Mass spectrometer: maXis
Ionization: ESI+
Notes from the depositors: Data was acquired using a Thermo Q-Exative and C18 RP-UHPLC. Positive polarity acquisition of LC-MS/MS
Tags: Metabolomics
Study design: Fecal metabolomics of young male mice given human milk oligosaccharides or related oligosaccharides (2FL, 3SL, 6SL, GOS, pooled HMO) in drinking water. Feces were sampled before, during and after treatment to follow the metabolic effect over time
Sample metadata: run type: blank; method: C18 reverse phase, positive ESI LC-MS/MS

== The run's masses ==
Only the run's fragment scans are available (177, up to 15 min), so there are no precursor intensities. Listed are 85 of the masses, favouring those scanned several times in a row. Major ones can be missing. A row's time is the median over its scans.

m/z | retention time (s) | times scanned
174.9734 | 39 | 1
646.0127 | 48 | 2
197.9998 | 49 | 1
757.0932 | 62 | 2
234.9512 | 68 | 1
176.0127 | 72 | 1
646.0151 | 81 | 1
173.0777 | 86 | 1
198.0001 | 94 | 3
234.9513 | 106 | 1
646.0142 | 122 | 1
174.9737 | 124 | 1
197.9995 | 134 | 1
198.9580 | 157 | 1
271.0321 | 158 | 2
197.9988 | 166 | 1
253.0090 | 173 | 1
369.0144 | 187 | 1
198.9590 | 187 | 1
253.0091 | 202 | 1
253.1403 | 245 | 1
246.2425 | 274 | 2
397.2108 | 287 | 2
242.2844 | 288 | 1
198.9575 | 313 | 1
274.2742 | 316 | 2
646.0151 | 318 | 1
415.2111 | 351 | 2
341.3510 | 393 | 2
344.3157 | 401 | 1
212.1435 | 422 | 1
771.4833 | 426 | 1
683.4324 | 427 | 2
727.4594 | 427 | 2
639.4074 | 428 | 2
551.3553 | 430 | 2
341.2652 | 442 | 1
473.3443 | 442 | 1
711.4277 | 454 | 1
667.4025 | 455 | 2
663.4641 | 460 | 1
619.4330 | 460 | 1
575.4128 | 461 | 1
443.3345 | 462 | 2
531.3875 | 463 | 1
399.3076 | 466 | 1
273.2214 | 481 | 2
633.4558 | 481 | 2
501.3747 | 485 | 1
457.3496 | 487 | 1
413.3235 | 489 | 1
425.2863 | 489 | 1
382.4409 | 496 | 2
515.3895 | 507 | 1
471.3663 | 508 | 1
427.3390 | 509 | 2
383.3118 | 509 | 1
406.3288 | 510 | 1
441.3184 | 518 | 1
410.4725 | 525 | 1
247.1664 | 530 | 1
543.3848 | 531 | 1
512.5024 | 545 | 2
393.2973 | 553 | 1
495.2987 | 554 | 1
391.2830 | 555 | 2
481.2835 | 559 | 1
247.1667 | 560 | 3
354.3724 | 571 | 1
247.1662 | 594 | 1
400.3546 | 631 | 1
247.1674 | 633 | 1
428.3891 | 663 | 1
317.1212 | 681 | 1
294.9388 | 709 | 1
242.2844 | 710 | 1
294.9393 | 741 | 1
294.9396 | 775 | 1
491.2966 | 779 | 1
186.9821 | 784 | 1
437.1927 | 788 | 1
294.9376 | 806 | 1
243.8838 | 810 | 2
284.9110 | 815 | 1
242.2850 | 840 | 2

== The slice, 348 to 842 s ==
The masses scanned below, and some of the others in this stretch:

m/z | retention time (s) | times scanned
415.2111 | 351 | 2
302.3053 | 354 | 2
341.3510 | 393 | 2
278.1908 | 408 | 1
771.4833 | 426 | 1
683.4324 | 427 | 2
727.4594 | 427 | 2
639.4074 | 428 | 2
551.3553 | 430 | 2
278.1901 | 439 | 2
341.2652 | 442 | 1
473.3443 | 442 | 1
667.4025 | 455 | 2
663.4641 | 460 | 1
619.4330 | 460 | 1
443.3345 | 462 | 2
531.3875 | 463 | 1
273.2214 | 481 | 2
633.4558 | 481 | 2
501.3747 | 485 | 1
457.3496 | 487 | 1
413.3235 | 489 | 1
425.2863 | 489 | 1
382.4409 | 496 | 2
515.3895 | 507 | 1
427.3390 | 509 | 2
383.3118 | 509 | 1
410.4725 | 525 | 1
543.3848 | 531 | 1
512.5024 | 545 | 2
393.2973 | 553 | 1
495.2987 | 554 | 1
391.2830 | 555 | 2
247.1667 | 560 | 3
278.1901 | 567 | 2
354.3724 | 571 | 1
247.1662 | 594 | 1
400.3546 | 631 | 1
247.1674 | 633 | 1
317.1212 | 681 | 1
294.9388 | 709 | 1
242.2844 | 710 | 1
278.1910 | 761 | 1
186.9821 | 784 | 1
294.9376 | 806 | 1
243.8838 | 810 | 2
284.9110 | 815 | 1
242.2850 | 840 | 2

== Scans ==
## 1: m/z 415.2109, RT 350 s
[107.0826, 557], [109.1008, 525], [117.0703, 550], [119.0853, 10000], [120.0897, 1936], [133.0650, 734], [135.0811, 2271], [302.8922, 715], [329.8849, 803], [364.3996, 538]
C24H31O6+; most likely C24H30O6 as [M+H]+. No structure assigned. Confidence 0.81.
Peak formulas, by exact mass:
m/z 109.1008 C8H13+
m/z 117.0703 C9H9+
m/z 119.0853 C9H11+
m/z 133.0650 C9H9O+
m/z 135.0811 C9H11O+

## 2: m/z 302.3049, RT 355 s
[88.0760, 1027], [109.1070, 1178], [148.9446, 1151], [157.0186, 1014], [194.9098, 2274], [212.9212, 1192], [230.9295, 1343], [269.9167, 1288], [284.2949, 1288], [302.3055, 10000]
Ion formula probably C18H40NO2+.

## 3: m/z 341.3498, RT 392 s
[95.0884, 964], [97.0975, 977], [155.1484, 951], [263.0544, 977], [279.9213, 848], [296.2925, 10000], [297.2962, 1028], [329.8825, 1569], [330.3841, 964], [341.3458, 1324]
Ion formula probably C21H45N2O+. A better scan would help confirm this. Confidence 0.82.
Peak formulas, by exact mass:
m/z 296.2925 C19H38NO+ loss of C2H7N

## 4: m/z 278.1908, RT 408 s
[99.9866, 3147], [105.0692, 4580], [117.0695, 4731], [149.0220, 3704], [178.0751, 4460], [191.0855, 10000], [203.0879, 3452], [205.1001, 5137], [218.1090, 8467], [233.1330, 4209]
The ion is C20H24N+. A better scan would help confirm this. Some main peaks are unassigned, so the spectrum may be mixed.

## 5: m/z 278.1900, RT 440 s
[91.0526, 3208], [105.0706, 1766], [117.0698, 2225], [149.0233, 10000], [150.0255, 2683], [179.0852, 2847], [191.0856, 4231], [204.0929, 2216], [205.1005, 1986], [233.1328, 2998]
The ion is C20H24N+. Some main peaks are unassigned, so the spectrum may be mixed.

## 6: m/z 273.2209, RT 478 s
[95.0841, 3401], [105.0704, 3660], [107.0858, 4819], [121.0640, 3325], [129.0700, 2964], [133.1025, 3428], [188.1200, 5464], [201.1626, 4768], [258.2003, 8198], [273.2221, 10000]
Ion formula probably C19H29O+.

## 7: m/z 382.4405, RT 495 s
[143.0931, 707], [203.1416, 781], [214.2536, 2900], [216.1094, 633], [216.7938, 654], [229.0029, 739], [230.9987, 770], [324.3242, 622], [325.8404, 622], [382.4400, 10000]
Ion formula probably C26H56N+.

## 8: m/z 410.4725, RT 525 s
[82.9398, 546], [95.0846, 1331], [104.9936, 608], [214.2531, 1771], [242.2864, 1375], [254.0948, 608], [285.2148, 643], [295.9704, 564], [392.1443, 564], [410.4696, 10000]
Ion formula probably C28H60N+.

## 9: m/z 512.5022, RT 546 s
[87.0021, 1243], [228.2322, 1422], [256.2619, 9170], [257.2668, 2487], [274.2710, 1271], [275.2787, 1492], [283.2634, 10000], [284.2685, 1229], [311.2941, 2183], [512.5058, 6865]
Ion formula probably C32H66NO3+. Confidence 0.76.
Peak formulas, by exact mass:
m/z 228.2322 C14H30NO+
m/z 256.2619 C16H34NO+
m/z 283.2634 C18H35O2+
m/z 311.2941 C20H39O2+
m/z 512.5058 C32H66NO3+ (precursor)

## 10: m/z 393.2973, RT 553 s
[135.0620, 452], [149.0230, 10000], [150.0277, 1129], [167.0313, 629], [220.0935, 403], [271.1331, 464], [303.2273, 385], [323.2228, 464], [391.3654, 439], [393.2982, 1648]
Ion formula probably C22H42NaO4+. The call may need more than this one scan.

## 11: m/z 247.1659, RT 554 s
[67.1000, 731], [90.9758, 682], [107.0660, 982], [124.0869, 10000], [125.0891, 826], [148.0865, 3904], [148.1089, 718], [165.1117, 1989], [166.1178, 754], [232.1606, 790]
The ion is C12H19N6+. A better scan would help confirm this. Confidence 0.96.
Peak formulas, by exact mass:
m/z 124.0869 C6H10N3+
m/z 148.0865 C8H10N3+ loss of C4H9N3

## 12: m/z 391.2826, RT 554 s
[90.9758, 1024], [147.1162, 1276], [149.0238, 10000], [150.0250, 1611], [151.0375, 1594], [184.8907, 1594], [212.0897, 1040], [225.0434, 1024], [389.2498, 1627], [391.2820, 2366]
Ion formula probably C24H39O4+. Confidence 0.83. Likely class: Benzene and substituted derivatives. A better scan would help confirm this.
Peak formulas, by exact mass:
m/z 147.1162 C11H15+
m/z 149.0238 C8H5O3+
m/z 391.2820 C24H39O4+ (precursor)

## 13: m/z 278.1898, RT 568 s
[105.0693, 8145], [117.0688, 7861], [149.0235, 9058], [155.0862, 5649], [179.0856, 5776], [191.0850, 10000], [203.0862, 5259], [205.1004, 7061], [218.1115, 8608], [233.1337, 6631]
The ion is C20H24N+.

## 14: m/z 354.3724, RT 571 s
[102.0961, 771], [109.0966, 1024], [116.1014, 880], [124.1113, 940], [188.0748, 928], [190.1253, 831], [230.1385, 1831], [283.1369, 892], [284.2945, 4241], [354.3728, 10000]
Ion formula probably C23H48NO+. A better scan would help confirm this.

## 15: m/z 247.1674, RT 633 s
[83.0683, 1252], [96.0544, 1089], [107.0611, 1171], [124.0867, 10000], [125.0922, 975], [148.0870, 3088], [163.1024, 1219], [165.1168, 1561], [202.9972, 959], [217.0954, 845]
Ion formula probably C12H19N6+. A better scan would help confirm this. Confidence 0.87.
Peak formulas, by exact mass:
m/z 96.0544 C4H6N3+
m/z 107.0611 C6H7N2+
m/z 124.0867 C6H10N3+
m/z 148.0870 C8H10N3+ loss of C4H9N3

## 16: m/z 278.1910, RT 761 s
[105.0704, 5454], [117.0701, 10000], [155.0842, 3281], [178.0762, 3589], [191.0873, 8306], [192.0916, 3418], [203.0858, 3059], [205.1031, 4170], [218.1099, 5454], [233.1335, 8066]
The ion is C20H24N+. A better scan would help confirm this.

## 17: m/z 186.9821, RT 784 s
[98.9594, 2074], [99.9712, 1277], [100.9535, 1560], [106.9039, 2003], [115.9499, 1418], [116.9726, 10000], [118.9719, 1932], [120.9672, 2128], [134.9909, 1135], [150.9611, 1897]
Precursor loses 2 H2O to 150.9611. Candidate ion formulas, none certain: C3H8O5PS+ 0.23. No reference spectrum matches.

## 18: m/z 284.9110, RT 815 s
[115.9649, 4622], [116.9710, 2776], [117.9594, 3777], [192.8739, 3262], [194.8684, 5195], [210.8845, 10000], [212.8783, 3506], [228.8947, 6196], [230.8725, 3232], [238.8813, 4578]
Reads as inorganic or metal-containing ion. Confidence 0.80.

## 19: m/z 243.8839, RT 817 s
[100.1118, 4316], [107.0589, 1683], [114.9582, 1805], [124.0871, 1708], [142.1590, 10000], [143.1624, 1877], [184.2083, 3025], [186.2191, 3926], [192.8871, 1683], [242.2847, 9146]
Formula: undetermined. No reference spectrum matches.

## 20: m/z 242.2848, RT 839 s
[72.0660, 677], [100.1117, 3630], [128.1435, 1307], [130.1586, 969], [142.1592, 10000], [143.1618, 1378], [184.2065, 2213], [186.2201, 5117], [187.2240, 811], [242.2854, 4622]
[M]+ of C16H36N, probably Tetrabutylammonium, CCCC[N+](CCCC)(CCCC)CCCC. Confidence 0.79.
Peak formulas, by exact mass:
m/z 100.1117 C6H14N+
m/z 128.1435 C8H18N+
m/z 130.1586 C8H20N+
m/z 142.1592 C9H20N+
m/z 184.2065 C12H26N+ loss of C4H10
m/z 186.2201 C12H28N+ loss of C4H8
m/z 242.2854 C16H36N+ (precursor)
Candidates for C16H36N [M]+, with the chance of each:
Tetrabutylammonium, CCCC[N+](CCCC)(CCCC)CCCC 0.79
none of these 0.21

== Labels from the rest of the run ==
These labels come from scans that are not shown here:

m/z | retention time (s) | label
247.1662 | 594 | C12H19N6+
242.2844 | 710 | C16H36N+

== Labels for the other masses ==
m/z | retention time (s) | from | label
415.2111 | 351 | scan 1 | probably C24H30O6 [M+H]+
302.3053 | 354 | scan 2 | tentatively C18H40NO2+
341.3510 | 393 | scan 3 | tentatively C21H45N2O+
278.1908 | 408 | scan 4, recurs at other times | probably C20H24N+ (the spectrum may be mixed) (perhaps background, or a peak's tail)
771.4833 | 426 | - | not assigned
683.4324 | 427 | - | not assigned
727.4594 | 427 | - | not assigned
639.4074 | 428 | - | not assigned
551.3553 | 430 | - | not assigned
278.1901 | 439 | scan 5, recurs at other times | probably C20H24N+ (the spectrum may be mixed) (perhaps background, or a peak's tail)
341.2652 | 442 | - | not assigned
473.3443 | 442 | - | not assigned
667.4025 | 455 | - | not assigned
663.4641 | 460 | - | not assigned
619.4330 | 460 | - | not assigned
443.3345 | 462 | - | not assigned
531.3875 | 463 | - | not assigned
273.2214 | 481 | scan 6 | tentatively C19H29O+
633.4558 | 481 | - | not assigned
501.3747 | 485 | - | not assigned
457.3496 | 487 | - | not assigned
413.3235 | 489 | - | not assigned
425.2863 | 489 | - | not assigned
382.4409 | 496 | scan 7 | tentatively C26H56N+
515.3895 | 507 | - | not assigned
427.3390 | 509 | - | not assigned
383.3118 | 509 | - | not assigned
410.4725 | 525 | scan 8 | tentatively C28H60N+
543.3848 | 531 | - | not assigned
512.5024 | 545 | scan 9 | tentatively C32H66NO3+
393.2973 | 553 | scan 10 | tentatively C22H42NaO4+
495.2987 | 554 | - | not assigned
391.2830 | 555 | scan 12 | tentatively C24H39O4+
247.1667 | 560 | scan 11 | probably C12H19N6+
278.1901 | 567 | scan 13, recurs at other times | probably C20H24N+ (perhaps background, or a peak's tail)
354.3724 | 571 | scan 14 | tentatively C23H48NO+
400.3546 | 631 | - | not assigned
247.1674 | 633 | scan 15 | tentatively C12H19N6+
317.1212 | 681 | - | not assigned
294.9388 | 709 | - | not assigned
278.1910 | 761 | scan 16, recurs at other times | probably C20H24N+ (perhaps background, or a peak's tail)
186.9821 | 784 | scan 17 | not assigned
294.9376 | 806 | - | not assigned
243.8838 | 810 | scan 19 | not assigned
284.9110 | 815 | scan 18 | probably an inorganic or metal-containing ion
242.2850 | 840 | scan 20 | likely Tetrabutylammonium, C16H36N [M]+, usually a lab contaminant